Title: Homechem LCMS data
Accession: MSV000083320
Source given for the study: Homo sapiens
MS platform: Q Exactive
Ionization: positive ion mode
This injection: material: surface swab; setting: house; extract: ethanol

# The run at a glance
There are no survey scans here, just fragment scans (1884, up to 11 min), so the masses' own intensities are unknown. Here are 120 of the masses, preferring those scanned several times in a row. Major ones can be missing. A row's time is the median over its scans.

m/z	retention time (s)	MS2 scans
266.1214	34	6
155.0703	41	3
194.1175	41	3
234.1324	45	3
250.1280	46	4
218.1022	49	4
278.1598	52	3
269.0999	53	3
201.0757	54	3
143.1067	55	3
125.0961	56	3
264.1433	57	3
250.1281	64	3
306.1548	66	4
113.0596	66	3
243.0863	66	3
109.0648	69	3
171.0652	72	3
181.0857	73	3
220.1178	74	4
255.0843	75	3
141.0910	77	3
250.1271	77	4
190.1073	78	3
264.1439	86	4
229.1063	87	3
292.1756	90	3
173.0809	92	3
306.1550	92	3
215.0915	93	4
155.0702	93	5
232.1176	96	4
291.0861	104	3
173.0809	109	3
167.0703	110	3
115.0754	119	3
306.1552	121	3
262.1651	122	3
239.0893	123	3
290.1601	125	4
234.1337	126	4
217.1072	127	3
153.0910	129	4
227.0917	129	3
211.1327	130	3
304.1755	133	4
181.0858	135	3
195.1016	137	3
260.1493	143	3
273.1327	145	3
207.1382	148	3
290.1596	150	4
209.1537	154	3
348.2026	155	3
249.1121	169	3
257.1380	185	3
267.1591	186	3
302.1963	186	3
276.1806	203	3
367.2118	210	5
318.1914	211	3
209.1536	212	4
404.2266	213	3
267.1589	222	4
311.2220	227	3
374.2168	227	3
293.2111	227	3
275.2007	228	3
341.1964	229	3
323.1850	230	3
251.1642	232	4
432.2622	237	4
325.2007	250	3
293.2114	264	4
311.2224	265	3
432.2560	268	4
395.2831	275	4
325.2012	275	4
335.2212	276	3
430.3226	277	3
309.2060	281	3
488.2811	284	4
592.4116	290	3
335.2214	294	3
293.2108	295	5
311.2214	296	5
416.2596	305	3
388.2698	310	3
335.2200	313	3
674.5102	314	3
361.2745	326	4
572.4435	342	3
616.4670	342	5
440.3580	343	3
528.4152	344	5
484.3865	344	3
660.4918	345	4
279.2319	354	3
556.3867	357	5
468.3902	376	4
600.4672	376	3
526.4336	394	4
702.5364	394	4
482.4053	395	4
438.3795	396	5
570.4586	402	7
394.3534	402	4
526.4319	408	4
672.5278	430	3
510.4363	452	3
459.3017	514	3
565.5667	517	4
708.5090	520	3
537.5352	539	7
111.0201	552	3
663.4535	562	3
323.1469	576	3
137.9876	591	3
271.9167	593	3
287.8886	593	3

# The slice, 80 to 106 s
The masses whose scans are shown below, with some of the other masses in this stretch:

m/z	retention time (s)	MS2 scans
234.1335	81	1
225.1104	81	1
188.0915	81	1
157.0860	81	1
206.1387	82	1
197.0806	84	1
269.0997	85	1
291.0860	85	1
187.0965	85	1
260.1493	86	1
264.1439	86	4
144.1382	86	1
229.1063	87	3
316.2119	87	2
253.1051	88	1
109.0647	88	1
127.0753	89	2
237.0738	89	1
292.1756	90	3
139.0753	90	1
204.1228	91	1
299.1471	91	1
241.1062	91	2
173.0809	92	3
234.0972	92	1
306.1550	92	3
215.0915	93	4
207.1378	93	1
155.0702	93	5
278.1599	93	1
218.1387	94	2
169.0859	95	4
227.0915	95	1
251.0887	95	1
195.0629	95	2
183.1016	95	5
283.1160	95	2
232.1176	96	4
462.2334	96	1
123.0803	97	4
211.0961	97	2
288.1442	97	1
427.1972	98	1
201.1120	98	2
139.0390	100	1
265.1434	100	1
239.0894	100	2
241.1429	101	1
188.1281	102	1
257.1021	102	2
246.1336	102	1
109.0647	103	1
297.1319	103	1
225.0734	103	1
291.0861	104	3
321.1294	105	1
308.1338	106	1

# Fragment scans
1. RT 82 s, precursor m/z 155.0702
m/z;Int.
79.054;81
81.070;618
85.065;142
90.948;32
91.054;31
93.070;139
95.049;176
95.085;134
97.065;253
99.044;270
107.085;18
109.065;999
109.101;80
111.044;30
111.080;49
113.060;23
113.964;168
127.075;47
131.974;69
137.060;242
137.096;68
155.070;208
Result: Ion formula C8H11O3+; adduct and structure open.
Peaks:
  m/z 155.070 precursor
  m/z 137.060 C8H9O2+ loss of H2O
  m/z 127.075 C7H11O2+ loss of CO
  m/z 111.080 C7H11O+ loss of CO2
  m/z 109.065 C7H9O+ loss of CH2O2
  m/z 99.044 C5H7O2+ loss of C3H4O
  m/z 97.065 C6H9O+ loss of C2H2O2
  m/z 95.049 C6H7O+ loss of C2H4O2
  m/z 93.070 C7H9+ loss of CH2O3
  m/z 85.065 C5H9O+ loss of C3H2O2
  m/z 81.070 C6H9+ loss of C2H2O3
  m/z 79.054 C6H7+ loss of C2H4O3

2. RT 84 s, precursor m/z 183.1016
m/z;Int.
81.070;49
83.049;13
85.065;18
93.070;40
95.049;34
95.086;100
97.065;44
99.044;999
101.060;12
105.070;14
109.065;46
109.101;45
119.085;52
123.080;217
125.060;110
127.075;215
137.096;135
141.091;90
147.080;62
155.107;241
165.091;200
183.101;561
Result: Ion formula C10H15O3+; adduct and structure open.
Peaks:
  m/z 183.101 precursor
  m/z 165.091 C10H13O2+ loss of H2O
  m/z 155.107 C9H15O2+ loss of CO
  m/z 147.080 C10H11O+ loss of 2 H2O
  m/z 141.091 C8H13O2+ loss of C2H2O
  m/z 137.096 C9H13O+ loss of CH2O2
  m/z 127.075 C7H11O2+ loss of C3H4O
  m/z 125.060 C7H9O2+ loss of C3H6O
  m/z 119.085 C9H11+ loss of CH2O2 + H2O
  m/z 109.101 C8H13+ loss of C2H2O3
  m/z 109.065 C7H9O+ loss of C3H6O2
  m/z 99.044 C5H7O2+ loss of C5H8O
  m/z 97.065 C6H9O+ loss of C4H6O2
  m/z 95.086 C7H11+ loss of C3H4O3
  m/z 93.070 C7H9+ loss of C3H6O3
  m/z 81.070 C6H9+

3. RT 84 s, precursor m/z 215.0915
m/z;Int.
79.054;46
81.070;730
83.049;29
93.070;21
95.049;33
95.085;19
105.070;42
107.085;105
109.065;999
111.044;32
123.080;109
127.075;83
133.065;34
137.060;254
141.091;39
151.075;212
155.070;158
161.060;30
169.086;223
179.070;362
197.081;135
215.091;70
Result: Ion formula C10H15O5+; adduct and structure open.
Peaks:
  m/z 215.091 precursor
  m/z 197.081 C10H13O4+ loss of H2O
  m/z 179.070 C10H11O3+ loss of 2 H2O
  m/z 169.086 C9H13O3+ loss of CH2O2
  m/z 155.070 C8H11O3+ loss of C2H4O2
  m/z 151.075 C9H11O2+ loss of CH2O2 + H2O
  m/z 137.060 C8H9O2+ loss of C2H6O3
  m/z 127.075 C7H11O2+ loss of C3H4O3
  m/z 109.065 C7H9O+
  m/z 107.085 C8H11+
  m/z 105.070 C8H9+
  m/z 81.070 C6H9+
  m/z 79.054 C6H7+

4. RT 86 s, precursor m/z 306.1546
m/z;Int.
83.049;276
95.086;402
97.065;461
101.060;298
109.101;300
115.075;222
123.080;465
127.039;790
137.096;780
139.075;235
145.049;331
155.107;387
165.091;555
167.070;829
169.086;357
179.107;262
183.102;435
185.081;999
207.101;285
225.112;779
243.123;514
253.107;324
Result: Likely formula C13H20O7 ([M+NH4]+, ion C13H24NO7+).
Peaks:
  m/z 253.107 C13H17O5+ loss of 2 H2O + NH3
  m/z 243.123 C12H19O5+ loss of CH5NO2
  m/z 225.112 C12H17O4+
  m/z 207.101 C12H15O3+
  m/z 185.081 C9H13O4+
  m/z 183.102 C10H15O3+
  m/z 179.107 C11H15O2+
  m/z 169.086 C9H13O3+
  m/z 167.070 C9H11O3+
  m/z 165.091 C10H13O2+
  m/z 155.107 C9H15O2+
  m/z 145.049 C6H9O4+
  m/z 139.075 C8H11O2+
  m/z 137.096 C9H13O+
  m/z 127.039 C6H7O3+
  m/z 115.075 C6H11O2+
  m/z 109.101 C8H13+
  m/z 101.060 C5H9O2+
  m/z 97.065 C6H9O+
  m/z 95.086 C7H11+
  m/z 83.049 C5H7O+

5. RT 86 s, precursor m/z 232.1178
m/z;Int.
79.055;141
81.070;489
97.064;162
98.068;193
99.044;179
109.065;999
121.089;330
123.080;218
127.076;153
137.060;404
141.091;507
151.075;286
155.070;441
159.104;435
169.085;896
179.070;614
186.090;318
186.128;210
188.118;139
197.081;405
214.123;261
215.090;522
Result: Ion formula C10H18NO5+; adduct and structure open.
Peaks:
  m/z 215.090 C10H15O5+ loss of NH3
  m/z 197.081 C10H13O4+ loss of H2O + NH3
  m/z 179.070 C10H11O3+ loss of 2 H2O + NH3
  m/z 169.085 C9H13O3+ loss of CH5NO2
  m/z 155.070 C8H11O3+ loss of C2H7NO2
  m/z 151.075 C9H11O2+
  m/z 141.091 C8H13O2+ loss of C2H5NO3
  m/z 137.060 C8H9O2+
  m/z 127.076 C7H11O2+
  m/z 109.065 C7H9O+
  m/z 99.044 C5H7O2+
  m/z 97.064 C6H9O+
  m/z 81.070 C6H9+
  m/z 79.055 C6H7+

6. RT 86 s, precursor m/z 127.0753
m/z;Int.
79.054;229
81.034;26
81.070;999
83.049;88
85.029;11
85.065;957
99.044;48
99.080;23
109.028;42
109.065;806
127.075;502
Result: Ion formula C7H11O2+; adduct and structure open.
Peaks:
  m/z 127.075 precursor
  m/z 109.065 C7H9O+ loss of H2O
  m/z 99.044 C5H7O2+ loss of C2H4
  m/z 85.065 C5H9O+ loss of C2H2O
  m/z 83.049 C5H7O+ loss of C2H4O
  m/z 81.070 C6H9+ loss of CH2O2
  m/z 79.054 C6H7+ loss of CH4O2

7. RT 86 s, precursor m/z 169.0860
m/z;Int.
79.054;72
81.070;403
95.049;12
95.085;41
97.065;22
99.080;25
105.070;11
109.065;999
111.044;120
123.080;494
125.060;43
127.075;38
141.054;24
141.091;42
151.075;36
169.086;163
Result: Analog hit: Vanylglycol | COc1cc(C(O)CO)ccc1O | [M+H-H2O]+ | delta +2.0157 | +H2. That gives C9H13O3+. The link is tentative.
Peaks:
  m/z 169.086 precursor
  m/z 151.075 C9H11O2+ loss of H2O
  m/z 127.075 C7H11O2+ loss of C2H2O
  m/z 125.060 C7H9O2+ loss of C2H4O
  m/z 111.044 C6H7O2+ loss of C3H6O
  m/z 109.065 C7H9O+ loss of C2H4O2
  m/z 97.065 C6H9O+ loss of C3H4O2
  m/z 95.049 C6H7O+ loss of C3H6O2
  m/z 81.070 C6H9+ loss of C3H4O3
  m/z 79.054 C6H7+ loss of C3H6O3

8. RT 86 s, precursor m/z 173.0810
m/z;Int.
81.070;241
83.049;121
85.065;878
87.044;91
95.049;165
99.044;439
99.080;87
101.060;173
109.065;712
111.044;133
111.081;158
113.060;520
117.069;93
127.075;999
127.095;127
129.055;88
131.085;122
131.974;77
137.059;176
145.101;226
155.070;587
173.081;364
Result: Ion formula C8H13O4+; adduct and structure open.
Peaks:
  m/z 173.081 precursor
  m/z 155.070 C8H11O3+ loss of H2O
  m/z 137.059 C8H9O2+ loss of 2 H2O
  m/z 129.055 C6H9O3+ loss of C2H4O
  m/z 127.075 C7H11O2+ loss of CH2O2
  m/z 113.060 C6H9O2+ loss of C2H4O2
  m/z 111.081 C7H11O+ loss of CH2O3
  m/z 111.044 C6H7O2+ loss of C2H6O2
  m/z 109.065 C7H9O+ loss of CH2O2 + H2O
  m/z 101.060 C5H9O2+ loss of C3H4O2
  m/z 99.080 C6H11O+ loss of C2H2O3
  m/z 99.044 C5H7O2+ loss of C3H6O2
  m/z 95.049 C6H7O+ loss of C2H6O3
  m/z 87.044 C4H7O2+ loss of C4H6O2
  m/z 85.065 C5H9O+ loss of C3H4O3
  m/z 83.049 C5H7O+ loss of C3H6O3
  m/z 81.070 C6H9+ loss of C2H4O4

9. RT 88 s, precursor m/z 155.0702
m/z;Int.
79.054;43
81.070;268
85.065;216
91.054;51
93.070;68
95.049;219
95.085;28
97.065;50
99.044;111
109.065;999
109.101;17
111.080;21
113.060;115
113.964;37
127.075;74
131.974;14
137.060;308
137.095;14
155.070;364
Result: Ion formula C8H11O3+; adduct and structure open.
Peaks:
  m/z 155.070 precursor
  m/z 137.060 C8H9O2+ loss of H2O
  m/z 127.075 C7H11O2+ loss of CO
  m/z 113.060 C6H9O2+ loss of C2H2O
  m/z 109.065 C7H9O+ loss of CH2O2
  m/z 99.044 C5H7O2+ loss of C3H4O
  m/z 97.065 C6H9O+ loss of C2H2O2
  m/z 95.049 C6H7O+ loss of C2H4O2
  m/z 93.070 C7H9+ loss of CH2O3
  m/z 91.054 C7H7+ loss of CH2O2 + H2O
  m/z 85.065 C5H9O+ loss of C3H2O2
  m/z 81.070 C6H9+ loss of C2H2O3
  m/z 79.054 C6H7+ loss of C2H4O3

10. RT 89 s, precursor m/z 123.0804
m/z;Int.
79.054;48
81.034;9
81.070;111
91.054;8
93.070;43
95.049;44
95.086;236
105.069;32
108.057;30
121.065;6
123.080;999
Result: Ion formula C8H11O+; adduct and structure open.
Peaks:
  m/z 108.057 C7H8O+•
  m/z 105.069 C8H9+ loss of H2O
  m/z 95.086 C7H11+ loss of CO
  m/z 95.049 C6H7O+ loss of C2H4
  m/z 93.070 C7H9+ loss of CH2O
  m/z 81.070 C6H9+ loss of C2H2O
  m/z 79.054 C6H7+ loss of C2H4O

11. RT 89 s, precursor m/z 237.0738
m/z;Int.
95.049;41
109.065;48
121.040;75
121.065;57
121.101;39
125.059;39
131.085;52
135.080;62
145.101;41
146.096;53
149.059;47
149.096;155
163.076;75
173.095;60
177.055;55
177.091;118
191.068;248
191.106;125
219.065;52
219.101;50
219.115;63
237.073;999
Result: Likely formula C10H14O5 ([M+Na]+, ion C10H14NaO5+).
Peaks:
  m/z 237.073 precursor
  m/z 191.068 C9H12NaO3+ loss of CH2O2
  m/z 177.055 C10H9O3+
  m/z 163.076 C10H11O2+
  m/z 149.059 C9H9O2+
  m/z 135.080 C9H11O+
  m/z 125.059 C7H9O2+
  m/z 121.065 C8H9O+
  m/z 109.065 C7H9O+
  m/z 95.049 C6H7O+

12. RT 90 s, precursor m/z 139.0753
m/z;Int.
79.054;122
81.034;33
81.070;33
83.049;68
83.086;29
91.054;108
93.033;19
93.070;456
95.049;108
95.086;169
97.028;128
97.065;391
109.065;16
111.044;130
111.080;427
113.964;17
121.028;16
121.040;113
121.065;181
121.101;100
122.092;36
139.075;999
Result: Ion formula C8H11O2+; adduct and structure open.
Peaks:
  m/z 139.075 precursor
  m/z 121.065 C8H9O+ loss of H2O
  m/z 111.080 C7H11O+ loss of CO
  m/z 111.044 C6H7O2+ loss of C2H4
  m/z 97.065 C6H9O+ loss of C2H2O
  m/z 97.028 C5H5O2+ loss of C3H6
  m/z 95.086 C7H11+ loss of CO2
  m/z 95.049 C6H7O+ loss of C2H4O
  m/z 93.070 C7H9+ loss of CH2O2
  m/z 93.033 C6H5O+ loss of C2H6O
  m/z 91.054 C7H7+ loss of CH4O2
  m/z 83.086 C6H11+ loss of C2O2
  m/z 83.049 C5H7O+ loss of C3H4O
  m/z 81.070 C6H9+ loss of C2H2O2
  m/z 81.034 C5H5O+ loss of C3H6O
  m/z 79.054 C6H7+ loss of C2H4O2

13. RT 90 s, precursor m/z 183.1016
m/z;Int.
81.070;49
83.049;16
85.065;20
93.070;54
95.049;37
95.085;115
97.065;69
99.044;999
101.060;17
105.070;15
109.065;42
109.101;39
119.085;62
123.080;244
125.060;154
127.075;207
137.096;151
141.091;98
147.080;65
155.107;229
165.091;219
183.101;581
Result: Ion formula C10H15O3+; adduct and structure open.
Peaks:
  m/z 183.101 precursor
  m/z 165.091 C10H13O2+ loss of H2O
  m/z 155.107 C9H15O2+ loss of CO
  m/z 147.080 C10H11O+ loss of 2 H2O
  m/z 141.091 C8H13O2+ loss of C2H2O
  m/z 137.096 C9H13O+ loss of CH2O2
  m/z 127.075 C7H11O2+ loss of C3H4O
  m/z 125.060 C7H9O2+ loss of C3H6O
  m/z 119.085 C9H11+ loss of CH2O2 + H2O
  m/z 109.065 C7H9O+ loss of C3H6O2
  m/z 99.044 C5H7O2+ loss of C5H8O
  m/z 97.065 C6H9O+ loss of C4H6O2
  m/z 95.085 C7H11+ loss of C3H4O3
  m/z 93.070 C7H9+ loss of C3H6O3
  m/z 81.070 C6H9+

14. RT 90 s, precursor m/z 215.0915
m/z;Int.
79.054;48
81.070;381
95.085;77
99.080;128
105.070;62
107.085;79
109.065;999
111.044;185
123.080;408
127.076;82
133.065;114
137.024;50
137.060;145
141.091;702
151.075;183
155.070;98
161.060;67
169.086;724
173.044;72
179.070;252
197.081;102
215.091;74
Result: Comes out with scan 11, and the two masses fit one molecule, C10H14O5, as [M+Na]+ there and [M+H]+ here. So this ion is probably C10H15O5+.
Peaks:
  m/z 215.091 precursor
  m/z 197.081 C10H13O4+ loss of H2O
  m/z 179.070 C10H11O3+ loss of 2 H2O
  m/z 173.044 C7H9O5+ loss of C3H6
  m/z 169.086 C9H13O3+ loss of CH2O2
  m/z 161.060 C10H9O2+ loss of 3 H2O
  m/z 155.070 C8H11O3+ loss of C2H4O2
  m/z 151.075 C9H11O2+ loss of CH2O2 + H2O
  m/z 141.091 C8H13O2+ loss of C2H2O3
  m/z 137.060 C8H9O2+ loss of C2H6O3
  m/z 137.024 C7H5O3+
  m/z 133.065 C9H9O+
  m/z 127.076 C7H11O2+ loss of C3H4O3
  m/z 111.044 C6H7O2+
  m/z 109.065 C7H9O+
  m/z 107.085 C8H11+
  m/z 105.070 C8H9+
  m/z 99.080 C6H11O+
  m/z 95.085 C7H11+
  m/z 81.070 C6H9+
  m/z 79.054 C6H7+

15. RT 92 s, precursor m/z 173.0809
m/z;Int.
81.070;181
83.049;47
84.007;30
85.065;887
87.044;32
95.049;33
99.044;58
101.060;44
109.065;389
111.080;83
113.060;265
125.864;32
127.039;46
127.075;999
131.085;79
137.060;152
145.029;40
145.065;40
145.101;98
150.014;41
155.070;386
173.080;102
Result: Ion formula C8H13O4+; adduct and structure open.
Peaks:
  m/z 173.080 precursor
  m/z 155.070 C8H11O3+ loss of H2O
  m/z 137.060 C8H9O2+ loss of 2 H2O
  m/z 127.075 C7H11O2+ loss of CH2O2
  m/z 127.039 C6H7O3+ loss of C2H6O
  m/z 113.060 C6H9O2+ loss of C2H4O2
  m/z 111.080 C7H11O+ loss of CH2O3
  m/z 109.065 C7H9O+ loss of CH2O2 + H2O
  m/z 101.060 C5H9O2+ loss of C3H4O2
  m/z 99.044 C5H7O2+ loss of C3H6O2
  m/z 85.065 C5H9O+ loss of C3H4O3
  m/z 83.049 C5H7O+ loss of C3H6O3
  m/z 81.070 C6H9+ loss of C2H4O4

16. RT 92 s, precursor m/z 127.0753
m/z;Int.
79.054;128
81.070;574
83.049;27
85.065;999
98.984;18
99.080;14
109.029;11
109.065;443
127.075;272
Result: Ion formula C7H11O2+; adduct and structure open.
Peaks:
  m/z 127.075 precursor
  m/z 109.065 C7H9O+ loss of H2O
  m/z 85.065 C5H9O+ loss of C2H2O
  m/z 81.070 C6H9+ loss of CH2O2
  m/z 79.054 C6H7+ loss of CH4O2

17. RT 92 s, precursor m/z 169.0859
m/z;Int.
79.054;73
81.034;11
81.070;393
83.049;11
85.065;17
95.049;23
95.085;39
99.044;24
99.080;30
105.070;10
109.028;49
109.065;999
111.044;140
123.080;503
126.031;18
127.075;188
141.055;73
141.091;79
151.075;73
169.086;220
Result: Level 3: related to the [M+H-H2O]+ ion of 3-hydroxy-4,6-nonadienoic acid, CCC=CC=CC(O)CC(=O)O, with +O (+15.9949 Da). That gives C9H13O3+. The scaffold is a hypothesis.
Peaks:
  m/z 169.086 precursor
  m/z 151.075 C9H11O2+ loss of H2O
  m/z 127.075 C7H11O2+ loss of C2H2O
  m/z 111.044 C6H7O2+ loss of C3H6O
  m/z 109.065 C7H9O+ loss of C2H4O2
  m/z 105.070 C8H9+ loss of CH2O2 + H2O
  m/z 99.044 C5H7O2+ loss of C4H6O
  m/z 95.049 C6H7O+ loss of C3H6O2
  m/z 83.049 C5H7O+ loss of C4H6O2
  m/z 81.070 C6H9+ loss of C3H4O3
  m/z 81.034 C5H5O+ loss of C4H8O2
  m/z 79.054 C6H7+ loss of C3H6O3

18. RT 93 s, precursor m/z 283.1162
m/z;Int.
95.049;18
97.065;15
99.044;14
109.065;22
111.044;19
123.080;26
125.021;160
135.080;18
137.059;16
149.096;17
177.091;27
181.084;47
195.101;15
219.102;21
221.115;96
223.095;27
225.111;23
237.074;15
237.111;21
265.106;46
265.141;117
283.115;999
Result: Best ion formula, uncertain: C12H20NaO6+. A better scan would help confirm this.
Peaks:
  m/z 283.115 precursor
  m/z 225.111 C10H18NaO4+ loss of C2H2O2
  m/z 221.115 C11H18NaO3+ loss of CH2O3
  m/z 195.101 C11H15O3+
  m/z 181.084 C8H14NaO3+
  m/z 177.091 C11H13O2+
  m/z 149.096 C10H13O+
  m/z 137.059 C8H9O2+
  m/z 135.080 C9H11O+
  m/z 125.021 C4H6NaO3+
  m/z 111.044 C6H7O2+
  m/z 109.065 C7H9O+
  m/z 99.044 C5H7O2+
  m/z 97.065 C6H9O+
  m/z 95.049 C6H7O+

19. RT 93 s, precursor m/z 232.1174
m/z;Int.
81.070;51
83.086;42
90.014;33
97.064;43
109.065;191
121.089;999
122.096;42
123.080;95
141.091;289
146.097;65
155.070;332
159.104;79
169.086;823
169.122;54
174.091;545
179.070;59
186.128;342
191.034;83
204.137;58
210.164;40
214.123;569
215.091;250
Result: Ion formula C10H18NO5+; adduct and structure open. A better scan would help confirm this.
Peaks:
  m/z 215.091 C10H15O5+ loss of NH3
  m/z 179.070 C10H11O3+ loss of 2 H2O + NH3
  m/z 169.086 C9H13O3+ loss of CH5NO2
  m/z 155.070 C8H11O3+ loss of C2H7NO2
  m/z 141.091 C8H13O2+ loss of C2H5NO3
  m/z 109.065 C7H9O+
  m/z 97.064 C6H9O+
  m/z 83.086 C6H11+
  m/z 81.070 C6H9+

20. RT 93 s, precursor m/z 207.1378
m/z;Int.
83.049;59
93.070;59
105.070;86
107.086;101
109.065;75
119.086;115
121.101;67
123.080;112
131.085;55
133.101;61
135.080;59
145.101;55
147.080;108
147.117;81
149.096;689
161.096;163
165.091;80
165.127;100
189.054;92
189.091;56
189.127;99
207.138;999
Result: Ion formula C13H19O2+; adduct and structure open.
Peaks:
  m/z 207.138 precursor
  m/z 189.127 C13H17O+ loss of H2O
  m/z 165.127 C11H17O+ loss of C2H2O
  m/z 165.091 C10H13O2+ loss of C3H6
  m/z 161.096 C11H13O+ loss of C2H6O
  m/z 149.096 C10H13O+ loss of C3H6O
  m/z 147.117 C11H15+ loss of C2H4O2
  m/z 147.080 C10H11O+ loss of C3H8O
  m/z 145.101 C11H13+ loss of C2H6O2
  m/z 135.080 C9H11O+ loss of C4H8O
  m/z 133.101 C10H13+ loss of C3H6O2
  m/z 131.085 C10H11+ loss of C3H8O2
  m/z 119.086 C9H11+ loss of C4H8O2
  m/z 109.065 C7H9O+ loss of C6H10O
  m/z 107.086 C8H11+
  m/z 105.070 C8H9+
  m/z 93.070 C7H9+
  m/z 83.049 C5H7O+

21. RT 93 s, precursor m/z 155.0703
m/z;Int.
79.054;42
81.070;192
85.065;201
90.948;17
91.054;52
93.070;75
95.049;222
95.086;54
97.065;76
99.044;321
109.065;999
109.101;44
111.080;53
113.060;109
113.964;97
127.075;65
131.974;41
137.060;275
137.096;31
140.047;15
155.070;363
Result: Ion formula C8H11O3+; adduct and structure open.
Peaks:
  m/z 155.070 precursor
  m/z 137.060 C8H9O2+ loss of H2O
  m/z 127.075 C7H11O2+ loss of CO
  m/z 113.060 C6H9O2+ loss of C2H2O
  m/z 111.080 C7H11O+ loss of CO2
  m/z 109.065 C7H9O+ loss of CH2O2
  m/z 99.044 C5H7O2+ loss of C3H4O
  m/z 97.065 C6H9O+ loss of C2H2O2
  m/z 95.049 C6H7O+ loss of C2H4O2
  m/z 93.070 C7H9+ loss of CH2O3
  m/z 91.054 C7H7+ loss of CH2O2 + H2O
  m/z 85.065 C5H9O+ loss of C3H2O2
  m/z 81.070 C6H9+ loss of C2H2O3
  m/z 79.054 C6H7+ loss of C2H4O3

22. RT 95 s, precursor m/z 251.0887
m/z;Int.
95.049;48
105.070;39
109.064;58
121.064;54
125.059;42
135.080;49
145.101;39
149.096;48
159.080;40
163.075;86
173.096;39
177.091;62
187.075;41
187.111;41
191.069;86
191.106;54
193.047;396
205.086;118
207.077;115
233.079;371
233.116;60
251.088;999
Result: Ion formula C11H16NaO5+; adduct and structure open. Another ion of the same compound would help confirm this.
Peaks:
  m/z 251.088 precursor
  m/z 233.079 C11H14NaO4+ loss of H2O
  m/z 193.047 C8H10NaO4+ loss of C3H6O
  m/z 177.091 C11H13O2+
  m/z 163.075 C10H11O2+
  m/z 159.080 C11H11O+
  m/z 149.096 C10H13O+
  m/z 135.080 C9H11O+
  m/z 125.059 C7H9O2+
  m/z 121.064 C8H9O+
  m/z 109.064 C7H9O+
  m/z 105.070 C8H9+
  m/z 95.049 C6H7O+

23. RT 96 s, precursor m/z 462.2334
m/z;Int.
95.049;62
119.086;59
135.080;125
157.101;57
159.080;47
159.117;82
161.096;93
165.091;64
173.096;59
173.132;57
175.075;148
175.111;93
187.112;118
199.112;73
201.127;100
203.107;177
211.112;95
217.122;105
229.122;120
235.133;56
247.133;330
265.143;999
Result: Likely formula C21H32O10 ([M+NH4]+, ion C21H36NO10+). Likely class: Prenol lipids.
Peaks:
  m/z 265.143 C15H21O4+
  m/z 247.133 C15H19O3+
  m/z 235.133 C14H19O3+
  m/z 229.122 C15H17O2+
  m/z 217.122 C14H17O2+
  m/z 211.112 C15H15O+
  m/z 203.107 C13H15O2+
  m/z 201.127 C14H17O+
  m/z 199.112 C14H15O+
  m/z 187.112 C13H15O+
  m/z 175.111 C12H15O+
  m/z 175.075 C11H11O2+
  m/z 173.132 C13H17+
  m/z 173.096 C12H13O+
  m/z 165.091 C10H13O2+
  m/z 161.096 C11H13O+
  m/z 159.117 C12H15+
  m/z 159.080 C11H11O+
  m/z 157.101 C12H13+
  m/z 135.080 C9H11O+
  m/z 119.086 C9H11+
  m/z 95.049 C6H7O+
Candidates for C21H32O10 [M+NH4]+, with the chance of each:
  dihydrophaseic acid 4-O-glucoside, CC(C=CC1(O)C2(C)COC1(C)CC(OC1OC(CO)C(O)C(O)C1O)C2)=CC(=O)O: 0.27
  CC1C2(OC3OC(CO)C(O)C(O)C3O)CC34CC(=O)OC3(CC(O)C4C)C1(C)CO2: 0.05
  other: 0.68

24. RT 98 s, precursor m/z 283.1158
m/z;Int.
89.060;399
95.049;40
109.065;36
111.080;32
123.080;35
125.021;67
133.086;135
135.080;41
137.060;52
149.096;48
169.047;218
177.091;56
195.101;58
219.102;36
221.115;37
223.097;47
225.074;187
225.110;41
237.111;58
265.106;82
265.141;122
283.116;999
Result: Likely formula C12H20O6 ([M+Na]+, ion C12H20NaO6+).
Peaks:
  m/z 283.116 precursor
  m/z 225.110 C10H18NaO4+ loss of C2H2O2
  m/z 225.074 C9H14NaO5+ loss of C3H6O
  m/z 223.097 C12H15O4+
  m/z 221.115 C11H18NaO3+ loss of CH2O3
  m/z 195.101 C11H15O3+
  m/z 177.091 C11H13O2+
  m/z 169.047 C6H10NaO4+
  m/z 149.096 C10H13O+
  m/z 137.060 C8H9O2+
  m/z 135.080 C9H11O+
  m/z 133.086 C6H13O3+
  m/z 125.021 C4H6NaO3+
  m/z 111.080 C7H11O+
  m/z 109.065 C7H9O+
  m/z 95.049 C6H7O+
  m/z 89.060 C4H9O2+

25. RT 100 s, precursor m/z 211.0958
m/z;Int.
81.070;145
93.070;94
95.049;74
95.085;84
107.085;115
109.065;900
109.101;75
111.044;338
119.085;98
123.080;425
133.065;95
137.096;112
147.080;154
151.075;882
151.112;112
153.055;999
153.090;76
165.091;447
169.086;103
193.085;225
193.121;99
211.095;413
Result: Likely formula C11H14O4 ([M+H]+, ion C11H15O4+).
Peaks:
  m/z 211.095 precursor
  m/z 193.085 C11H13O3+ loss of H2O
  m/z 169.086 C9H13O3+ loss of C2H2O
  m/z 165.091 C10H13O2+ loss of CH2O2
  m/z 153.090 C9H13O2+ loss of C2H2O2
  m/z 153.055 C8H9O3+ loss of C3H6O
  m/z 151.075 C9H11O2+ loss of C2H4O2
  m/z 147.080 C10H11O+ loss of CH2O2 + H2O
  m/z 137.096 C9H13O+ loss of C2H2O3
  m/z 133.065 C9H9O+ loss of C2H6O3
  m/z 119.085 C9H11+ loss of C2H4O4
  m/z 111.044 C6H7O2+
  m/z 109.101 C8H13+
  m/z 109.065 C7H9O+
  m/z 107.085 C8H11+
  m/z 95.085 C7H11+
  m/z 95.049 C6H7O+
  m/z 93.070 C7H9+
  m/z 81.070 C6H9+

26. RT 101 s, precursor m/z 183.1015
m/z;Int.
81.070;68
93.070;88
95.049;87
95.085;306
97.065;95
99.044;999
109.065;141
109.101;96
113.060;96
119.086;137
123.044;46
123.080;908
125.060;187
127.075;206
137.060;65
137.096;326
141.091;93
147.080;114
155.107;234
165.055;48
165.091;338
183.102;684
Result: Ion formula C10H15O3+; adduct and structure open. May be an in-source fragment.
Peaks:
  m/z 183.102 precursor
  m/z 165.091 C10H13O2+ loss of H2O
  m/z 155.107 C9H15O2+ loss of CO
  m/z 147.080 C10H11O+ loss of 2 H2O
  m/z 141.091 C8H13O2+ loss of C2H2O
  m/z 137.096 C9H13O+ loss of CH2O2
  m/z 137.060 C8H9O2+ loss of C2H6O
  m/z 127.075 C7H11O2+ loss of C3H4O
  m/z 125.060 C7H9O2+ loss of C3H6O
  m/z 123.044 C7H7O2+ loss of C3H8O
  m/z 119.086 C9H11+ loss of CH2O2 + H2O
  m/z 113.060 C6H9O2+ loss of C4H6O
  m/z 109.101 C8H13+ loss of C2H2O3
  m/z 109.065 C7H9O+ loss of C3H6O2
  m/z 99.044 C5H7O2+ loss of C5H8O
  m/z 97.065 C6H9O+ loss of C4H6O2
  m/z 95.085 C7H11+ loss of C3H4O3
  m/z 95.049 C6H7O+ loss of C4H8O2
  m/z 93.070 C7H9+ loss of C3H6O3
  m/z 81.070 C6H9+

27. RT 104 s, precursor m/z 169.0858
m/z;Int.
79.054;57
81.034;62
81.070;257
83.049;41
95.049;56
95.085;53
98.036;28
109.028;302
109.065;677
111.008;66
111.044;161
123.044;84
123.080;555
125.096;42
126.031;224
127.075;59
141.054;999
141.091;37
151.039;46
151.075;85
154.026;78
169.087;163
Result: Ion formula C9H13O3+; adduct and structure open.
Peaks:
  m/z 169.087 precursor
  m/z 151.075 C9H11O2+ loss of H2O
  m/z 141.054 C7H9O3+ loss of C2H4
  m/z 127.075 C7H11O2+ loss of C2H2O
  m/z 126.031 C6H6O3+•
  m/z 125.096 C8H13O+ loss of CO2
  m/z 123.044 C7H7O2+ loss of C2H6O
  m/z 111.044 C6H7O2+ loss of C3H6O
  m/z 111.008 C5H3O3+ loss of C4H10
  m/z 109.065 C7H9O+ loss of C2H4O2
  m/z 109.028 C6H5O2+ loss of C3H8O
  m/z 95.085 C7H11+ loss of C2H2O3
  m/z 95.049 C6H7O+ loss of C3H6O2
  m/z 83.049 C5H7O+ loss of C4H6O2
  m/z 81.070 C6H9+ loss of C3H4O3
  m/z 81.034 C5H5O+ loss of C4H8O2
  m/z 79.054 C6H7+ loss of C3H6O3

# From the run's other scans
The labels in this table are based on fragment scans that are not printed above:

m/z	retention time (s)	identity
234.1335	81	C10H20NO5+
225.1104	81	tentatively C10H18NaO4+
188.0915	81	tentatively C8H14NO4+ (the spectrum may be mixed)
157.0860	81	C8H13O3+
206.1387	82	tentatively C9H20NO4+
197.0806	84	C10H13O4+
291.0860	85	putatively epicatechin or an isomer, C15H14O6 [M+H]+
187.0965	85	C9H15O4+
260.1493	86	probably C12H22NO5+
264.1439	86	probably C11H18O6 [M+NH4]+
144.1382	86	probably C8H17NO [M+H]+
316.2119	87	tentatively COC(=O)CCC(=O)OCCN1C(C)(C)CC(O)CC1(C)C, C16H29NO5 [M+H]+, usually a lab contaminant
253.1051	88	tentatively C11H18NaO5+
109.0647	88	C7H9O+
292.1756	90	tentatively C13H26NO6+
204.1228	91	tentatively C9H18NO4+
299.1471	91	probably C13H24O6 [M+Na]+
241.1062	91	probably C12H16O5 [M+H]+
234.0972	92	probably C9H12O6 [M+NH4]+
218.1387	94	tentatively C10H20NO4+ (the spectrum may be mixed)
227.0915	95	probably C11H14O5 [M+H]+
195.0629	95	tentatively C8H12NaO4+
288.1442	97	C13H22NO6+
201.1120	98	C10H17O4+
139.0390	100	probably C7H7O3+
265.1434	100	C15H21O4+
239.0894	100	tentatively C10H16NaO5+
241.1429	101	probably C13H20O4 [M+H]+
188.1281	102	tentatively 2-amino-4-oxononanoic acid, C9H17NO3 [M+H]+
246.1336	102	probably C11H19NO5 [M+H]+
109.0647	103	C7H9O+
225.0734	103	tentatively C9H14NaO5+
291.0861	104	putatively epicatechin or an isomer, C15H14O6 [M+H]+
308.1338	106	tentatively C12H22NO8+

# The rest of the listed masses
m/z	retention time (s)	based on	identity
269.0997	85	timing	probably [M+Na]+ of the molecule that gives 264.1439 (C11H18O6)
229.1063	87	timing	probably [M+H-H2O]+ of the molecule that gives 264.1439 (C11H18O6)
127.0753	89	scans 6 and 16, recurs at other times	C7H11O2+ (perhaps background, or a peak's tail)
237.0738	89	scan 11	probably C10H14O5 [M+Na]+
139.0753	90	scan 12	C8H11O2+
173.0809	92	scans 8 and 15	C8H13O4+
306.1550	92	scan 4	probably C13H20O7 [M+NH4]+
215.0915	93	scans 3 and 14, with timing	probably [M+H]+ of the molecule that gives 237.0738 (C10H14O5)
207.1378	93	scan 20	C13H19O2+
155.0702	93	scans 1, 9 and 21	C8H11O3+
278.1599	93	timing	probably [M+NH4]+ of the molecule that gives 283.1160 (C12H20O6)
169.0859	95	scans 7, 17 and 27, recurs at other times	C9H13O3+ (perhaps background, or a peak's tail)
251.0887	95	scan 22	probably C11H16NaO5+
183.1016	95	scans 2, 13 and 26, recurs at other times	C10H15O3+ (perhaps background, or a peak's tail)
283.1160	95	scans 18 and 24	probably C12H20O6 [M+Na]+
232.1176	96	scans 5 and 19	C10H18NO5+
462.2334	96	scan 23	probably C21H32O10 [M+NH4]+
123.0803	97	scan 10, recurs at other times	C8H11O+ (perhaps background, or a peak's tail)
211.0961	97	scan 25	probably C11H14O4 [M+H]+
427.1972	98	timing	probably [M+H-H2O]+ of the molecule that gives 462.2334 (C21H32O10)
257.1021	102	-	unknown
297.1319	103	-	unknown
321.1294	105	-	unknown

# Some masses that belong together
- At 86 s, 3 masses probably come from one molecule, C11H18O6: 264.1439 [M+NH4]+, 269.0997 [M+Na]+ and 229.1063 [M+H-H2O]+.
- At 89 s, 2 masses probably come from one molecule, C10H14O5: 237.0738 [M+Na]+ and 215.0915 [M+H]+.
- At 95 s, 2 masses probably come from one molecule, C12H20O6: 283.1160 [M+Na]+ and 278.1599 [M+NH4]+.
- At 96 s, 2 masses probably come from one molecule, C21H32O10: 462.2334 [M+NH4]+ and 427.1972 [M+H-H2O]+.